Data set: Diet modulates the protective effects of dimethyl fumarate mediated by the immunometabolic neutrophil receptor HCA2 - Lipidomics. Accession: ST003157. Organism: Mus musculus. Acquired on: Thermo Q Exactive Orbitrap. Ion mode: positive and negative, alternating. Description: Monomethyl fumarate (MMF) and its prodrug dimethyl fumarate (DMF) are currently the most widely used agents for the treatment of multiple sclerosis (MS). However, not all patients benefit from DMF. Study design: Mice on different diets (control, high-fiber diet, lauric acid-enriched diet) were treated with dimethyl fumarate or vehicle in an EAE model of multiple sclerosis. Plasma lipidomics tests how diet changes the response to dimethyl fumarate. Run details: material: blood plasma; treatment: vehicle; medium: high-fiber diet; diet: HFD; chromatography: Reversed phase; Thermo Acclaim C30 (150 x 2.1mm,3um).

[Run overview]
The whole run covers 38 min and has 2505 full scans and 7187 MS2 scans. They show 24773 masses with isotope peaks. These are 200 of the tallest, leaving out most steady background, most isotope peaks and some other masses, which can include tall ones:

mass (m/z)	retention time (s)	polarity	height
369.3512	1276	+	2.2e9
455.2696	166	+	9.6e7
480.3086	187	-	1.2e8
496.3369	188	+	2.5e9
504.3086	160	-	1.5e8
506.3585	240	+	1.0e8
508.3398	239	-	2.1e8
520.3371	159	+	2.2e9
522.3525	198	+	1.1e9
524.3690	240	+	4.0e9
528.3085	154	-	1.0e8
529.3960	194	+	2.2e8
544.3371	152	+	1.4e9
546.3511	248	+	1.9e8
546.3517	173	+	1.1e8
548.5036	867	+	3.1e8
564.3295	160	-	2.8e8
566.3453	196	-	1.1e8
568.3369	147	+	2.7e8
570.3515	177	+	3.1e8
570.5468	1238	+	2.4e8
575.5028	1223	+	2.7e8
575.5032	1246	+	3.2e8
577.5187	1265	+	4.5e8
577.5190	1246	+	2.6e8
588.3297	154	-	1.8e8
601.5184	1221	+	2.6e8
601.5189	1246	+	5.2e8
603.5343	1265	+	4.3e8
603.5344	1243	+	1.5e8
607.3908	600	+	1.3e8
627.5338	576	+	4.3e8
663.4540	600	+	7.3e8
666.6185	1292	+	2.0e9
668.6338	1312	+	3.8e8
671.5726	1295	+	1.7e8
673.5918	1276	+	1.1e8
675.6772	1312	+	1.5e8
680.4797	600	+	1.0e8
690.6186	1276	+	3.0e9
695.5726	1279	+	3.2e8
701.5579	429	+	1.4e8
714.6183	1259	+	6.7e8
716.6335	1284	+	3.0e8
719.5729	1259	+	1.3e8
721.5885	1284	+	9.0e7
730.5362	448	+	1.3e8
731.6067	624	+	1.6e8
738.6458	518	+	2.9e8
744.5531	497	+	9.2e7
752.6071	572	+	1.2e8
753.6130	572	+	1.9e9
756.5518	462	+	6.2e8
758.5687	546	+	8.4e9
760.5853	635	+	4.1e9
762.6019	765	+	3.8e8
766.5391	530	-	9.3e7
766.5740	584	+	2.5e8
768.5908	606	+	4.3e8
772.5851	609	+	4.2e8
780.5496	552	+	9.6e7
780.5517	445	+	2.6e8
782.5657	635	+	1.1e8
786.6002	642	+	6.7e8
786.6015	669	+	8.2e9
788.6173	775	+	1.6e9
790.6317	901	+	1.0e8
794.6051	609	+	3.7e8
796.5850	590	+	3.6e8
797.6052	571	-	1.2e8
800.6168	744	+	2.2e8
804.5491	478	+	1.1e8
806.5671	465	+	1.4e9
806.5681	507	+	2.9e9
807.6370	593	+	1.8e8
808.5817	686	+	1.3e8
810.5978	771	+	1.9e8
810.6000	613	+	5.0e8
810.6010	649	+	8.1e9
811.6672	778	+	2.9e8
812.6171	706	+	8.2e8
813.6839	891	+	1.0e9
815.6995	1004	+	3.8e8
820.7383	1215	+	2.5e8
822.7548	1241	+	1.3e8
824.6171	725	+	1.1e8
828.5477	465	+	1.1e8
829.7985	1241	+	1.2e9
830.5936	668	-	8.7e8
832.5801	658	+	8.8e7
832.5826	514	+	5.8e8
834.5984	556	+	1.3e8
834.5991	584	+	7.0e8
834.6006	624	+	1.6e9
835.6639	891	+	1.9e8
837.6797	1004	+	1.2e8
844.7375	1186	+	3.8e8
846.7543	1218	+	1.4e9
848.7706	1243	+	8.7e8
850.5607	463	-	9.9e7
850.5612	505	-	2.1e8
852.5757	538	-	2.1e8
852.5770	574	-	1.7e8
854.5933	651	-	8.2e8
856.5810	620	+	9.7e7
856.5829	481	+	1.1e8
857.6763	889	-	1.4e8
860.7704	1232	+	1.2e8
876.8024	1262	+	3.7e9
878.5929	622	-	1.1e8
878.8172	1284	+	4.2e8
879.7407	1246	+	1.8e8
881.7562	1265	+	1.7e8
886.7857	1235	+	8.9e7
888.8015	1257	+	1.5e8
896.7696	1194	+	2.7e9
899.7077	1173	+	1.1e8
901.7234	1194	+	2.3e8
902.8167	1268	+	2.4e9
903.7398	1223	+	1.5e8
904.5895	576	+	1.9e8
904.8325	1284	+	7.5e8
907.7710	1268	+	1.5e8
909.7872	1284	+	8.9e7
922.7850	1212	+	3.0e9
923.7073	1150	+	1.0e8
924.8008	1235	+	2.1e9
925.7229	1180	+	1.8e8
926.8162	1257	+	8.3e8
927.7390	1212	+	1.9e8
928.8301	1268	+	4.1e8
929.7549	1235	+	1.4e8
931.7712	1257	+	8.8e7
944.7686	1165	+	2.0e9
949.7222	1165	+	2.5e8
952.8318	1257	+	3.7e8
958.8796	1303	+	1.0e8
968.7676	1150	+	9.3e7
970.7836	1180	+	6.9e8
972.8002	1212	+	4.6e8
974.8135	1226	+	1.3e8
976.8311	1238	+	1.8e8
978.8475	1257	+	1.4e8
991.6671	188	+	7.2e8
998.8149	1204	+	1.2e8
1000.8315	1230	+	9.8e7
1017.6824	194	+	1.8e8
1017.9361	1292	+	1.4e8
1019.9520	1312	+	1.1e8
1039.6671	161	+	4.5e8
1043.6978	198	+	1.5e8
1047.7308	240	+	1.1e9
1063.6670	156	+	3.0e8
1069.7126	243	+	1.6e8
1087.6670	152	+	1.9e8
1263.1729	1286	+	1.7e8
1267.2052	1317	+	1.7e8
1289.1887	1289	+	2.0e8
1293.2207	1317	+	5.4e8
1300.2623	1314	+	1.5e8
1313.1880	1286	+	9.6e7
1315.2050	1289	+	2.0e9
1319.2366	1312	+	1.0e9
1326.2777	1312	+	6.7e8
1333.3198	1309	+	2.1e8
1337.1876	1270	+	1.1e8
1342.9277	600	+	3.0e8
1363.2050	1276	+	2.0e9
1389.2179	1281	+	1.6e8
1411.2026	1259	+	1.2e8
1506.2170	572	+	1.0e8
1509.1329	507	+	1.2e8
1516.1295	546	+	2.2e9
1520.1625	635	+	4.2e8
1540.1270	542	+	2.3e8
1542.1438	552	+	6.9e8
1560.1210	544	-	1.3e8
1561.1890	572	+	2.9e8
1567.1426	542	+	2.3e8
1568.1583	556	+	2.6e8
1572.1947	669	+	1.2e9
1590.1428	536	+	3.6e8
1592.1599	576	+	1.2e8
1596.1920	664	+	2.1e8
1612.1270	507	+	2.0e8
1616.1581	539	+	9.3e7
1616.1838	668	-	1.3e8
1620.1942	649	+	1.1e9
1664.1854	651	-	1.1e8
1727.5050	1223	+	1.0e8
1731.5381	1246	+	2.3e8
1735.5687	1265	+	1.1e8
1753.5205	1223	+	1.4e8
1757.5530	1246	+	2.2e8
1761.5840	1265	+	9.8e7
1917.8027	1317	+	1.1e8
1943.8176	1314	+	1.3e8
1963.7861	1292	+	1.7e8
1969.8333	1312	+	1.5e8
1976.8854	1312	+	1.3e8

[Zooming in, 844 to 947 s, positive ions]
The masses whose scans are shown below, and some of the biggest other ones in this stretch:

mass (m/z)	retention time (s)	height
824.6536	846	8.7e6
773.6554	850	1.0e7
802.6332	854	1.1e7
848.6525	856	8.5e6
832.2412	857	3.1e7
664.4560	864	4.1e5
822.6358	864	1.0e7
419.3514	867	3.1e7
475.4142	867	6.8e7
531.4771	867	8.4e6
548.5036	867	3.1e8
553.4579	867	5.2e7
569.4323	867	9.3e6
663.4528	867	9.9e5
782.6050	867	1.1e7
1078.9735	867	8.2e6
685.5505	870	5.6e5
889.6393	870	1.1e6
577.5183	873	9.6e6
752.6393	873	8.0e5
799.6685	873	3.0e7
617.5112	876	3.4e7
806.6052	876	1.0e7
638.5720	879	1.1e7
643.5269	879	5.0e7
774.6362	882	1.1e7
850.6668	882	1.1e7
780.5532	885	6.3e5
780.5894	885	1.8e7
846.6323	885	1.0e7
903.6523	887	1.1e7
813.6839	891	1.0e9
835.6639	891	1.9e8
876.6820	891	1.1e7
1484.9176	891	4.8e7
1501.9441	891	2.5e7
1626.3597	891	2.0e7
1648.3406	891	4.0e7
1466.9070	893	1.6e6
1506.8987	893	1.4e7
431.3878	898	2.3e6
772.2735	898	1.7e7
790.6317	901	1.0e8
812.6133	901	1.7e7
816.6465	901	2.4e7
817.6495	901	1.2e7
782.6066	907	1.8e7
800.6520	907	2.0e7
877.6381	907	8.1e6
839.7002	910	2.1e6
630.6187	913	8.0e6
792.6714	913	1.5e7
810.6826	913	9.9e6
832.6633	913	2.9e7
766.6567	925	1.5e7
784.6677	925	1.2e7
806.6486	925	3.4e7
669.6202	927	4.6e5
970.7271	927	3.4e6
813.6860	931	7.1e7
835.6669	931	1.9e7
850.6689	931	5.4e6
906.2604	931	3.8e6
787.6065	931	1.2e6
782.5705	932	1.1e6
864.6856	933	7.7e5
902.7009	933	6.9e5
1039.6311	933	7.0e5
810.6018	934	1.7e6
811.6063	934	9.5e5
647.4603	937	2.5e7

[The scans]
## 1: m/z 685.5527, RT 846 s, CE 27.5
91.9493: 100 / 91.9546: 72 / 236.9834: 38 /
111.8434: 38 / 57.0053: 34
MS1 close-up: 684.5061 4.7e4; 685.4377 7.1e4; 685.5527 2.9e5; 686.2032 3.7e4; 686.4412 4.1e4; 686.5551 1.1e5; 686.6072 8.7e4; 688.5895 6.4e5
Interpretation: Reads as inorganic or metal-containing ion.

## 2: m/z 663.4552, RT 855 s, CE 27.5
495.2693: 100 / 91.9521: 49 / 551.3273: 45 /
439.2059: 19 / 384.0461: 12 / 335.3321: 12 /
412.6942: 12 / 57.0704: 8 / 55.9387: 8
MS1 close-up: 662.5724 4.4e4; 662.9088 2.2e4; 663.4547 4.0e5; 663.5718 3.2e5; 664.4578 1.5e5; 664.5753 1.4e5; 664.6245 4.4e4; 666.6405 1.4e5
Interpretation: Likely Tris(2,4-di-tert-butylphenyl)phosphate, CC(C)(C)c1ccc(OP(=O)(Oc2ccc(C(C)(C)C)cc2C(C)(C)C)Oc2ccc(C(C)(C)C)cc2C(C)(C)C)c(C(C)(C)C)c1 or a close isomer (C42H63O4P, [M+H]+).
Candidates for C42H63O4P [M+H]+, with the chance of each:
- Tris(2,4-di-tert-butylphenyl)phosphate, CC(C)(C)c1ccc(OP(=O)(Oc2ccc(C(C)(C)C)cc2C(C)(C)C)Oc2ccc(C(C)(C)C)cc2C(C)(C)C)c(C(C)(C)C)c1, p=0.37
- tris(3,5-ditert-butylphenyl) phosphate, CC(C)(C)c1cc(OP(=O)(Oc2cc(C(C)(C)C)cc(C(C)(C)C)c2)Oc2cc(C(C)(C)C)cc(C(C)(C)C)c2)cc(C(C)(C)C)c1, p=0.04
- something else, p=0.59
Assigned peaks:
- m/z 551.3273 C34H48O4P+
- m/z 495.2693 C30H40O4P+
- m/z 439.2059 C26H32O4P+
- m/z 335.3321 C23H43O+
- m/z 57.0704 C4H9+

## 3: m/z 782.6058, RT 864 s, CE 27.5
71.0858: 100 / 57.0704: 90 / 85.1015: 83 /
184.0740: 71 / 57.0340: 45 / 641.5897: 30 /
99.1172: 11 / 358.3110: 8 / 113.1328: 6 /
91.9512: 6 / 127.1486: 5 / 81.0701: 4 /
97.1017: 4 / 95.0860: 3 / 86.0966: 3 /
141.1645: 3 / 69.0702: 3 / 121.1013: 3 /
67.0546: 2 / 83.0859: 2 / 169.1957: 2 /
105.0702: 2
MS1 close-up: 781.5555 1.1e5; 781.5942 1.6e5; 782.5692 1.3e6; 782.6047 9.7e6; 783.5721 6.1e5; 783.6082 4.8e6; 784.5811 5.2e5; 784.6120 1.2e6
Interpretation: Best ion formula, uncertain: C45H85NO7P+. Another ion of the same compound would help confirm this.
Assigned peaks:
- m/z 641.5897 C43H77O3+
- m/z 358.3110 C24H40NO+
- m/z 184.0740 C5H15NO4P+
- m/z 127.1486 C9H19+
- m/z 113.1328 C8H17+
- m/z 99.1172 C7H15+
- m/z 85.1015 C6H13+
- m/z 81.0701 C6H9+
- m/z 71.0858 C5H11+
- m/z 57.0704 C4H9+
- m/z 57.0340 C3H5O+

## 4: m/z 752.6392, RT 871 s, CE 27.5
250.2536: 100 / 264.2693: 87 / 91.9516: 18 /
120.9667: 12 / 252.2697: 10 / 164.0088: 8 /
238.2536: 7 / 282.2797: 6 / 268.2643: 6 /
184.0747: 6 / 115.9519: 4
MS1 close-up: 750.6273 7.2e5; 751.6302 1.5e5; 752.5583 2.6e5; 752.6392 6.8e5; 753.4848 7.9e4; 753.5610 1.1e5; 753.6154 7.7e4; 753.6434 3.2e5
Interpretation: Lipid HexCer 39:1;O2 (C45H87NO8, [M+H-H2O]+); chains and positions are not fixed.
Assigned peaks:
- m/z 282.2797 C18H36NO+
- m/z 268.2643 C17H34NO+
- m/z 264.2693 C18H34N+
- m/z 252.2697 C17H34N+
- m/z 250.2536 C17H32N+
- m/z 238.2536 C16H32N+

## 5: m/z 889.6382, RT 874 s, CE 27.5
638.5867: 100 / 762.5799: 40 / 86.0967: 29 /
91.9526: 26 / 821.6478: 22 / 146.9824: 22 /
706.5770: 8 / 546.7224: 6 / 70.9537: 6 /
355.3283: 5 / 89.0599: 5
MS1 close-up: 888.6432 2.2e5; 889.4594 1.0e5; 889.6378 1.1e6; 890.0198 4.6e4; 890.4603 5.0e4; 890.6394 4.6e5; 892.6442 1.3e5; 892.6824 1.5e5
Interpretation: Low-mass fragments fit 89.0599 C4H9O2+, 86.0967 C5H12N+. Commonly read as 86.0967 (leucine or isoleucine immonium), though other structures fit.

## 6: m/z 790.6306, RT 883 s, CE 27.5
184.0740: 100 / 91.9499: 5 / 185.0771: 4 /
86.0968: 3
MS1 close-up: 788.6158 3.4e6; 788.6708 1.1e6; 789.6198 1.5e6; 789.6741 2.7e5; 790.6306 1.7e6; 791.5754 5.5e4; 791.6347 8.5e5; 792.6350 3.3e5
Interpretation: [M+H]+ of PC 36:0, C44H88NO8P (rule-based lipid annotation).
Assigned peaks:
- m/z 184.0740 C5H15NO4P+

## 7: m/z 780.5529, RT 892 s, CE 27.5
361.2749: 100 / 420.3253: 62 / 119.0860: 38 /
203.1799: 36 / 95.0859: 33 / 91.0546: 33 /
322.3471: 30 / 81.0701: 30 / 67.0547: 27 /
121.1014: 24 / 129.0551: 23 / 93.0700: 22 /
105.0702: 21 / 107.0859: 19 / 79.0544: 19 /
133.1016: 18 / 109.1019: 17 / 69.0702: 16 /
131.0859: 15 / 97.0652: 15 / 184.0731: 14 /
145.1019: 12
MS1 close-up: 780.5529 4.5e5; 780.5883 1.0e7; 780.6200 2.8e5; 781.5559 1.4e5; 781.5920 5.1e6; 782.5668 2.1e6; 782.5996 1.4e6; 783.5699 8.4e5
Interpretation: Composition C44H79NO8P+; not identified further. Likely class: Glycerophospholipids.
Assigned peaks:
- m/z 361.2749 C23H37O3+
- m/z 322.3471 C22H44N+
- m/z 203.1799 C15H23+
- m/z 184.0731 C5H15NO4P+
- m/z 145.1019 C11H13+
- m/z 133.1016 C10H13+
- m/z 131.0859 C10H11+
- m/z 129.0551 C6H9O3+
- m/z 121.1014 C9H13+
- m/z 119.0860 C9H11+
- m/z 109.1019 C8H13+
- m/z 107.0859 C8H11+
- m/z 105.0702 C8H9+
- m/z 97.0652 C6H9O+
- m/z 95.0859 C7H11+
- m/z 93.0700 C7H9+
- m/z 91.0546 C7H7+
- m/z 81.0701 C6H9+
- m/z 79.0544 C6H7+
- m/z 69.0702 C5H9+
- m/z 67.0547 C5H7+

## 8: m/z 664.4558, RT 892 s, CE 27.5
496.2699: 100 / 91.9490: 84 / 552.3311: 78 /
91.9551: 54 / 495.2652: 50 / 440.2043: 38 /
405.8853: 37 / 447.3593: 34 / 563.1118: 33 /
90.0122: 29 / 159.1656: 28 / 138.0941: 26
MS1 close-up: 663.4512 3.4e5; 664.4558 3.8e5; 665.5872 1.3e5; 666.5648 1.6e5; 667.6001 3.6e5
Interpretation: Composition C42H64O4P+; not identified further. The selected precursor is its M+1 isotope peak.

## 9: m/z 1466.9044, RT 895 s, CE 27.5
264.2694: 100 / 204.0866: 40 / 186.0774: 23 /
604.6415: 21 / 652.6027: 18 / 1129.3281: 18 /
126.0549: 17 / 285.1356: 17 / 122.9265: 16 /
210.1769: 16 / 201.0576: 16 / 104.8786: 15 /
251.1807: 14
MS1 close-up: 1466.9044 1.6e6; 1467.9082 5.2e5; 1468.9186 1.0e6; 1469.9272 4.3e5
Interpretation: Best ion formula, uncertain: C73H132N3O26+. A better scan would help confirm this.
Candidates for C73H131N3O26 [M+H]+, with the chance of each:
- GM2 d18:1/24:1, CCCCCCCCC=CCCCCCCCCCCCCCC(=O)NC(COC1OC(CO)C(OC2OC(CO)C(OC3OC(CO)C(O)C(O)C3NC(C)=O)C(OC3(C(=O)O)CC(O)C(NC(C)=O)C(C(O)C(O)CO)O3)C2O)C(O)C1O)C(O)C=CCCCCCCCCCCCCC, p=0.24
- CCCCCCCCC=CCCCCCCCCCCCCCC(=O)NC(COC1OC(CO)C(OC2OC(CO)C(OC3OC(COC4(C(=O)O)CC(O)C(NC(C)=O)C(C(O)C(O)CO)O4)C(O)C(O)C3NC(C)=O)C(O)C2O)C(O)C1O)C(O)C=CCCCCCCCCCCCCC, p=0.03
- something else, p=0.73
Assigned peaks:
- m/z 285.1356 C14H21O6+
- m/z 264.2694 C18H34N+
- m/z 251.1807 C19H23+
- m/z 204.0866 C8H14NO5+
- m/z 186.0774 C8H12NO4+
- m/z 126.0549 C6H8NO2+

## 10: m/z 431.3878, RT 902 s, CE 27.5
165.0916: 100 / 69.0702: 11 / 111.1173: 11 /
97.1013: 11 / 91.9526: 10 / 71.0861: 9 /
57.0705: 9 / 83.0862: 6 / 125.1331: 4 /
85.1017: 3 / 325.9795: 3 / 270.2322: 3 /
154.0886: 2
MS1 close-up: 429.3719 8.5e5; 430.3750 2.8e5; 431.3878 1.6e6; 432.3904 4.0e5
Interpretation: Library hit: alpha-Tocopherol; C29H50O2; [M+H]+; Cc1c(C)c2c(c(C)c1O)CCC(C)(CCCC(C)CCCC(C)CCCC(C)C)O2. Chain isomers are possible. (Lipids and lipid-like molecules > Prenol lipids).
Assigned peaks:
- m/z 165.0916 C10H13O2+
- m/z 125.1331 C9H17+
- m/z 111.1173 C8H15+
- m/z 97.1013 C7H13+
- m/z 83.0862 C6H11+
- m/z 71.0861 C5H11+
- m/z 57.0705 C4H9+

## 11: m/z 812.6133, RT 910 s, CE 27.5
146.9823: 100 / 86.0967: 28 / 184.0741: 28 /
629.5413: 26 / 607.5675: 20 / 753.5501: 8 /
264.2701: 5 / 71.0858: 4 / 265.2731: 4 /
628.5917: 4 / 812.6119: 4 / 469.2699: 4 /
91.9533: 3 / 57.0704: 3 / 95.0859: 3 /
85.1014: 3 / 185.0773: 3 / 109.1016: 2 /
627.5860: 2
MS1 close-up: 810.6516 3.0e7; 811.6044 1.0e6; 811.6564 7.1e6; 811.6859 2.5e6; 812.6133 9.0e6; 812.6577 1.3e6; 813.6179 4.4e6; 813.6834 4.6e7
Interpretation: This mass peaks at the same time as that of scan 6, and together they fit one molecule, C44H88NO8P, as [M+H]+ there and [M+Na]+ here. Lipid PC 36:0 (C44H88NO8P, [M+Na]+); chains and positions are not fixed. Another ion of the same compound would help confirm this.
Assigned peaks:
- m/z 812.6119 precursor
- m/z 264.2701 C18H34N+
- m/z 146.9823 C2H5NaO4P+
- m/z 86.0967 C5H12N+

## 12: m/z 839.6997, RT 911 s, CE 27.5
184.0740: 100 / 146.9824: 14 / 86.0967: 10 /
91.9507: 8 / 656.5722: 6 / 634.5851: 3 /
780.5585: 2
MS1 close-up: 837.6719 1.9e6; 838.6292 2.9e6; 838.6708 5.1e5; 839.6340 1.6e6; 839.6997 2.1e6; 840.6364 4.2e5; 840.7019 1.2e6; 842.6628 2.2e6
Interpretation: Likely formula C49H95N2O6P ([M+H]+, ion C49H96N2O6P+).
Assigned peaks:
- m/z 184.0740 C5H15NO4P+
- m/z 86.0967 C5H12N+

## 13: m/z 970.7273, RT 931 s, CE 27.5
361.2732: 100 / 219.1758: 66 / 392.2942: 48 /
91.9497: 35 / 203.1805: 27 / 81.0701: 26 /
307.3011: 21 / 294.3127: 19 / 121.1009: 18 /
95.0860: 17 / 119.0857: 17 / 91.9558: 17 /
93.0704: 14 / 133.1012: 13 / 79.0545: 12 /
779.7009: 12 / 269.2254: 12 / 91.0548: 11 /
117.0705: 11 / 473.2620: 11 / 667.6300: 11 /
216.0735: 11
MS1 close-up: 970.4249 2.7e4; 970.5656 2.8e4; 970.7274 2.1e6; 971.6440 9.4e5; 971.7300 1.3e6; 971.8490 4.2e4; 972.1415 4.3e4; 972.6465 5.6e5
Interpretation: Low-mass fragments fit 133.1012 C10H13+, 119.0857 C9H11+, 117.0705 C9H9+, 95.0860 C7H11+, 93.0704 C7H9+, 91.0548 C7H7+, 81.0701 C6H9+, 79.0545 C6H7+.

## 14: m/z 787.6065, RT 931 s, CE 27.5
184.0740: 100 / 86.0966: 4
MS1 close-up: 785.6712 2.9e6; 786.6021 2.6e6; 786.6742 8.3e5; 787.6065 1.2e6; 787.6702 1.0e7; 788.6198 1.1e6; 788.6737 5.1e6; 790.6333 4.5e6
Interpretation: Composition C44H85NO8P+; not identified further. Likely class: Glycerophospholipids. The selected precursor is its M+1 isotope peak. The spectrum may be mixed.

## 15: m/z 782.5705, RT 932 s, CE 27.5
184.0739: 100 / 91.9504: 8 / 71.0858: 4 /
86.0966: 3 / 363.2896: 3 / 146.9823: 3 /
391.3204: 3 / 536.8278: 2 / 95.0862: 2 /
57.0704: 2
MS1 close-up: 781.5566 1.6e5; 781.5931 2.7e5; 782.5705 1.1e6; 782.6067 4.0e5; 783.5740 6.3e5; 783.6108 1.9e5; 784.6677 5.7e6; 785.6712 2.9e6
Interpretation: Best ion formula, uncertain: C44H81NO8P+. Likely class: Glycerophospholipids.
Assigned peaks:
- m/z 184.0739 C5H15NO4P+

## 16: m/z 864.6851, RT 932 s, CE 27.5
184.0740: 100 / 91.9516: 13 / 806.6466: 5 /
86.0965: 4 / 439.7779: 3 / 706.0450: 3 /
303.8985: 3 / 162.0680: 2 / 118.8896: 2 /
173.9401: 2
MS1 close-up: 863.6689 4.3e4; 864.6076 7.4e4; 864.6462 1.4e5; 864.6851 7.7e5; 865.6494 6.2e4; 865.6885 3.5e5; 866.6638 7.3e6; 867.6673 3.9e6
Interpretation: Best ion formula, uncertain: C51H95NO7P+.
Assigned peaks:
- m/z 806.6466 C48H89NO6P+ (C3H6O lost)
- m/z 184.0740 C5H15NO4P+

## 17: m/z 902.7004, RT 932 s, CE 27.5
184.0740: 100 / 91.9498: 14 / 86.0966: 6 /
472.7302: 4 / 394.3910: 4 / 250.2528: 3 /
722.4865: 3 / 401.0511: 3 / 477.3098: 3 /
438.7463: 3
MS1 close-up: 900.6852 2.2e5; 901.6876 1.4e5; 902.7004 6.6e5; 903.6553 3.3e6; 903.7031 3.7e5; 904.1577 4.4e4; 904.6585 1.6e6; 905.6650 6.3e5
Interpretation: Likely the lipid PC O-46:7 (C54H96NO7P, [M+H]+).
Assigned peaks:
- m/z 184.0740 C5H15NO4P+
- m/z 86.0966 C5H12N+

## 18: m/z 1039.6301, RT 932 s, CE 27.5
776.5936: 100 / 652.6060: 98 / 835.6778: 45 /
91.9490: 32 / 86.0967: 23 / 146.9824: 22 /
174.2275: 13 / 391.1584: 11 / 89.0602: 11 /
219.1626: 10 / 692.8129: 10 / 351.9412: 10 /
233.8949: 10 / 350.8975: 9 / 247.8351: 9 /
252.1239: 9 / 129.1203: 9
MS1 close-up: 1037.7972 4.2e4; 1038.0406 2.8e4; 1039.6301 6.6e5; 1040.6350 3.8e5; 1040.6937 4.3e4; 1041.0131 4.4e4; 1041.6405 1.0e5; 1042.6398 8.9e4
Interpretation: Low-mass fragments fit 89.0602 C4H9O2+, 86.0967 C5H12N+. Commonly read as 86.0967 (leucine or isoleucine immonium), though other structures fit.

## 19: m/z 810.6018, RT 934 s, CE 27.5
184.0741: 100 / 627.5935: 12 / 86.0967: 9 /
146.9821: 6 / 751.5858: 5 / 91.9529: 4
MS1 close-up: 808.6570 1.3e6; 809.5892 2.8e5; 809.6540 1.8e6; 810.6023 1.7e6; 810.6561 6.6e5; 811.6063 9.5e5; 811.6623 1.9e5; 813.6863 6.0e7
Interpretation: Likely formula C46H84NO8P ([M+H]+, ion C46H85NO8P+). Likely class: Glycerophospholipids.
Assigned peaks:
- m/z 627.5935 C39H79O5+
- m/z 184.0741 C5H15NO4P+
- m/z 86.0967 C5H12N+

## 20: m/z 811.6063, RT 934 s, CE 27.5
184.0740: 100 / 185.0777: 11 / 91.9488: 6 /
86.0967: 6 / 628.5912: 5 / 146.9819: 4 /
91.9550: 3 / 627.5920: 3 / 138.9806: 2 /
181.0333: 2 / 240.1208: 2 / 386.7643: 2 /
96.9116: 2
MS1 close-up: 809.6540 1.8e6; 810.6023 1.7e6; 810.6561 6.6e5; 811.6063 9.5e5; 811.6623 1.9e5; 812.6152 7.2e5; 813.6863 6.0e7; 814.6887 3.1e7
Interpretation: Likely the lipid PC 38:4 (C46H84NO8P, [M+H]+). The selected precursor is its M+1 isotope peak.

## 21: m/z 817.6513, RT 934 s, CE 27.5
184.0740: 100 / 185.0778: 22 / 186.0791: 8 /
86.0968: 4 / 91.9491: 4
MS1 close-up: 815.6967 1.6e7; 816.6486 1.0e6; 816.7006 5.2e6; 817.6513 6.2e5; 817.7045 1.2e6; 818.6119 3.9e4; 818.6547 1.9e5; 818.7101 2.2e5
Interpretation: Lipid PC 38:1 (C46H90NO8P, [M+H]+); chains and positions are not fixed. The selected precursor is its M+1 isotope peak. The spectrum may be mixed.

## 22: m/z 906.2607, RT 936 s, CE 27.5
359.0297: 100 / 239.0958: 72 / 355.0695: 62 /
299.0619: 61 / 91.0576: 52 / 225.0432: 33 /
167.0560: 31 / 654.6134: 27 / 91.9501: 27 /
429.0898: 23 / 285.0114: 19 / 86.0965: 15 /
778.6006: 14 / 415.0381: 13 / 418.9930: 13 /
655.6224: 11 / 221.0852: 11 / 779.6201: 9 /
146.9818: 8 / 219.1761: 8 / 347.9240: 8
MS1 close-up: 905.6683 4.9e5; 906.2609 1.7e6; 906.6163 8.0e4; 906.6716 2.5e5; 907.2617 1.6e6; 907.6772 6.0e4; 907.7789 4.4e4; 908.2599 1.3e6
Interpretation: Reads as siloxane background ion.

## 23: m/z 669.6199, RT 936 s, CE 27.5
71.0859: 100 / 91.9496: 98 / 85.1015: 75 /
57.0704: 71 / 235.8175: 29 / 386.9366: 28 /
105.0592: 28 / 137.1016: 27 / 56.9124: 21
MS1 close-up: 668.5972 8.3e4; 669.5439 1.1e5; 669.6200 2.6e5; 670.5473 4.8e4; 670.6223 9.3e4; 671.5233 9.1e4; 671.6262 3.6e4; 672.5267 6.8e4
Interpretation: Low-mass fragments fit 85.1015 C6H13+, 71.0859 C5H11+, 57.0704 C4H9+.

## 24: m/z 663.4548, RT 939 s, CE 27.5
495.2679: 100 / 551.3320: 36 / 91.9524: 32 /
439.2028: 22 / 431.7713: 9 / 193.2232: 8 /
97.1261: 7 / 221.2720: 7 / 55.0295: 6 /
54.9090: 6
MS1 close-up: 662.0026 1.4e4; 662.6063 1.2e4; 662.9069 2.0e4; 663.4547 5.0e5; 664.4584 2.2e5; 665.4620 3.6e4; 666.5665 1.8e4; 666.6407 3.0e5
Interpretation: Tentatively Tris(2,4-di-tert-butylphenyl)phosphate, CC(C)(C)c1ccc(OP(=O)(Oc2ccc(C(C)(C)C)cc2C(C)(C)C)Oc2ccc(C(C)(C)C)cc2C(C)(C)C)c(C(C)(C)C)c1 (C42H63O4P, [M+H]+). A better scan would help confirm this.
Candidates for C42H63O4P [M+H]+, with the chance of each:
- Tris(2,4-di-tert-butylphenyl)phosphate, CC(C)(C)c1ccc(OP(=O)(Oc2ccc(C(C)(C)C)cc2C(C)(C)C)Oc2ccc(C(C)(C)C)cc2C(C)(C)C)c(C(C)(C)C)c1, p=0.64
- tris(3,5-ditert-butylphenyl) phosphate, CC(C)(C)c1cc(OP(=O)(Oc2cc(C(C)(C)C)cc(C(C)(C)C)c2)Oc2cc(C(C)(C)C)cc(C(C)(C)C)c2)cc(C(C)(C)C)c1, p=0.06
- something else, p=0.30
Assigned peaks:
- m/z 551.3320 C34H48O4P+
- m/z 495.2679 C30H40O4P+
- m/z 439.2028 C26H32O4P+

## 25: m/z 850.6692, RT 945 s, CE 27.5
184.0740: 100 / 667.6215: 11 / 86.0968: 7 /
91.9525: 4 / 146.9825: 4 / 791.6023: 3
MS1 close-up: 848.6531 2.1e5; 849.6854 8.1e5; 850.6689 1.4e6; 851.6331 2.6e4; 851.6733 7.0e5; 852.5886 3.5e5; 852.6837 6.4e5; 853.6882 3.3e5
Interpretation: Likely the lipid PC O-42:5 (C50H92NO7P, [M+H]+).
Assigned peaks:
- m/z 184.0740 C5H15NO4P+
- m/z 86.0968 C5H12N+

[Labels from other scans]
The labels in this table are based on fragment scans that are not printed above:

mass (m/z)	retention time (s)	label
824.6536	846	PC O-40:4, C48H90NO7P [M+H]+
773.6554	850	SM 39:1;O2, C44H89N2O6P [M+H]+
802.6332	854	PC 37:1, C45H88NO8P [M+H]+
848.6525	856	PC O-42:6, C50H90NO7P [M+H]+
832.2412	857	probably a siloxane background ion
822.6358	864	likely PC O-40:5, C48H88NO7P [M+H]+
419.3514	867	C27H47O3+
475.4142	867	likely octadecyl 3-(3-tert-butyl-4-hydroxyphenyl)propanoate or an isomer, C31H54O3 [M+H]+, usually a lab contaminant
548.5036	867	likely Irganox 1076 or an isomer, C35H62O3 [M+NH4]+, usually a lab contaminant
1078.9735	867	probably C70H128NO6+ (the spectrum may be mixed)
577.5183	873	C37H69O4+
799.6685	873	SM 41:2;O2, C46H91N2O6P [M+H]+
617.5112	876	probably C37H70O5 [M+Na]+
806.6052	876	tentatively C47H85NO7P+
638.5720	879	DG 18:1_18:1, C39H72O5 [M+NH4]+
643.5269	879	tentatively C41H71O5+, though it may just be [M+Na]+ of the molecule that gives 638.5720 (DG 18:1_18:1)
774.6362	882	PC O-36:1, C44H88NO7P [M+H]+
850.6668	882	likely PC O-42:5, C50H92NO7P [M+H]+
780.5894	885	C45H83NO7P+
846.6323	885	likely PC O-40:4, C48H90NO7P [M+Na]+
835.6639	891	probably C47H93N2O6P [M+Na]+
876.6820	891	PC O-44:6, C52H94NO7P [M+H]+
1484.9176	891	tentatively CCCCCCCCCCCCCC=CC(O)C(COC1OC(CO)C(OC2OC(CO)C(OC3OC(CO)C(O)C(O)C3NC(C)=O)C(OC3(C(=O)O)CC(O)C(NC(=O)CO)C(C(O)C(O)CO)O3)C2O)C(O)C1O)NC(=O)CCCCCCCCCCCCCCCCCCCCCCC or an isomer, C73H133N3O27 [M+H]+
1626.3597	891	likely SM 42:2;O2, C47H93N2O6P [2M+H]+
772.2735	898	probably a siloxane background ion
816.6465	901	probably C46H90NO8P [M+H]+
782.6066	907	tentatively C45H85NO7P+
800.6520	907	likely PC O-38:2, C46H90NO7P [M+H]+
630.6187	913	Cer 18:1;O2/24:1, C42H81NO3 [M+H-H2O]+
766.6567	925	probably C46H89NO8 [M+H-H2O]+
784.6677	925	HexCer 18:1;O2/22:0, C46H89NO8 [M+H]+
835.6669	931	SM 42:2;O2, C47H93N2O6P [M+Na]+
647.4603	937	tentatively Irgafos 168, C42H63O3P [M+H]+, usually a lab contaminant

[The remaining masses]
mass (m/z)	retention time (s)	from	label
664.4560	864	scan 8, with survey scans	probably an isotope peak of 663.4528
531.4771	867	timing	probably [M+H]+ of the molecule that gives 548.5036 (likely Irganox 1076 or an isomer), usually a lab contaminant
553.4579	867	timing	probably [M+Na]+ of the molecule that gives 548.5036 (likely Irganox 1076 or an isomer), usually a lab contaminant
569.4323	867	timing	probably [M+K]+ of the molecule that gives 548.5036 (likely Irganox 1076 or an isomer), usually a lab contaminant
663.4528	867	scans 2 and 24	likely Tris(2,4-di-tert-butylphenyl)phosphate or an isomer, C42H63O4P [M+H]+, usually a lab contaminant
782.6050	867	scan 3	tentatively C45H85NO7P+
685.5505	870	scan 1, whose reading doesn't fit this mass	unassigned
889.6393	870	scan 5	unassigned
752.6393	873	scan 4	HexCer 39:1;O2, C45H87NO8 [M+H-H2O]+
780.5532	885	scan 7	C44H79NO8P+
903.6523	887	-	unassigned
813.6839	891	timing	probably [M+H]+ of the molecule that gives 1626.3597 (likely SM 42:2;O2)
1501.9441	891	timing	probably [M+NH4]+ of the molecule that gives 1484.9176 (C73H133N3O27)
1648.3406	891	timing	probably [2M+Na]+ of the molecule that gives 1626.3597 (likely SM 42:2;O2)
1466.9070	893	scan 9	tentatively C73H132N3O26+
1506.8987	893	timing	probably [M+Na]+ of the molecule that gives 1484.9176 (C73H133N3O27)
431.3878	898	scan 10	putatively alpha-Tocopherol or an isomer, C29H50O2 [M+H]+
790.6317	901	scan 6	PC 36:0, C44H88NO8P [M+H]+
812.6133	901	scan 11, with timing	probably [M+Na]+ of the molecule that gives 790.6317 (PC 36:0)
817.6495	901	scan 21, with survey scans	probably an isotope peak of 816.6465
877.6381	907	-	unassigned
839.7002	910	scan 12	probably C49H95N2O6P [M+H]+
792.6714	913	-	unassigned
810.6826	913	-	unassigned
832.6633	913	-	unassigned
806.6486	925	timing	probably [M+Na]+ of the molecule that gives 784.6677 (HexCer 18:1;O2/22:0)
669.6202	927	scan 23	unassigned
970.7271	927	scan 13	unassigned
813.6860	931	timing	probably [M+H]+ of the molecule that gives 835.6669 (SM 42:2;O2)
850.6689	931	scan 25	likely PC O-42:5, C50H92NO7P [M+H]+
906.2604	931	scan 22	probably a siloxane background ion
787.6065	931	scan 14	perhaps an isotope peak of C44H85NO8P+
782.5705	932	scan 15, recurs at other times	tentatively C44H81NO8P+ (perhaps background, or a peak's tail)
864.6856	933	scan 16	tentatively C51H95NO7P+
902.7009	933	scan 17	likely PC O-46:7, C54H96NO7P [M+H]+
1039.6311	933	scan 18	unassigned
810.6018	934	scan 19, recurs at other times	probably C46H84NO8P [M+H]+ (perhaps background, or a peak's tail)
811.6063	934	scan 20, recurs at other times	perhaps an isotope peak of C46H85NO8P+ (perhaps background, or a peak's tail)

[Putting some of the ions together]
- At 867 s, 4 masses probably come from one molecule, likely Irganox 1076 or an isomer (C35H62O3), usually a lab contaminant: 548.5036 [M+NH4]+, 531.4771 [M+H]+, 553.4579 [M+Na]+ and 569.4323 [M+K]+.
- At 891 s, 3 masses probably come from one molecule, likely SM 42:2;O2 (C47H93N2O6P): 1626.3597 [2M+H]+, 813.6839 [M+H]+ and 1648.3406 [2M+Na]+.
- At 891 s, 3 masses probably come from one molecule, tentatively CCCCCCCCCCCCCC=CC(O)C(COC1OC(CO)C(OC2OC(CO)C(OC3OC(CO)C(O)C(O)C3NC(C)=O)C(OC3(C(=O)O)CC(O)C(NC(=O)CO)C(C(O)C(O)CO)O3)C2O)C(O)C1O)NC(=O)CCCCCCCCCCCCCCCCCCCCCCC or an isomer (C73H133N3O27): 1484.9176 [M+H]+, 1506.8987 [M+Na]+ and 1501.9441 [M+NH4]+.
- At 901 s, 2 masses probably come from one molecule, PC 36:0 (C44H88NO8P): 790.6317 [M+H]+ and 812.6133 [M+Na]+.
- At 925 s, 2 masses probably come from one molecule, HexCer 18:1;O2/22:0 (C46H89NO8): 784.6677 [M+H]+ and 806.6486 [M+Na]+.
- At 931 s, 2 masses probably come from one molecule, SM 42:2;O2 (C47H93N2O6P): 835.6669 [M+Na]+ and 813.6860 [M+H]+.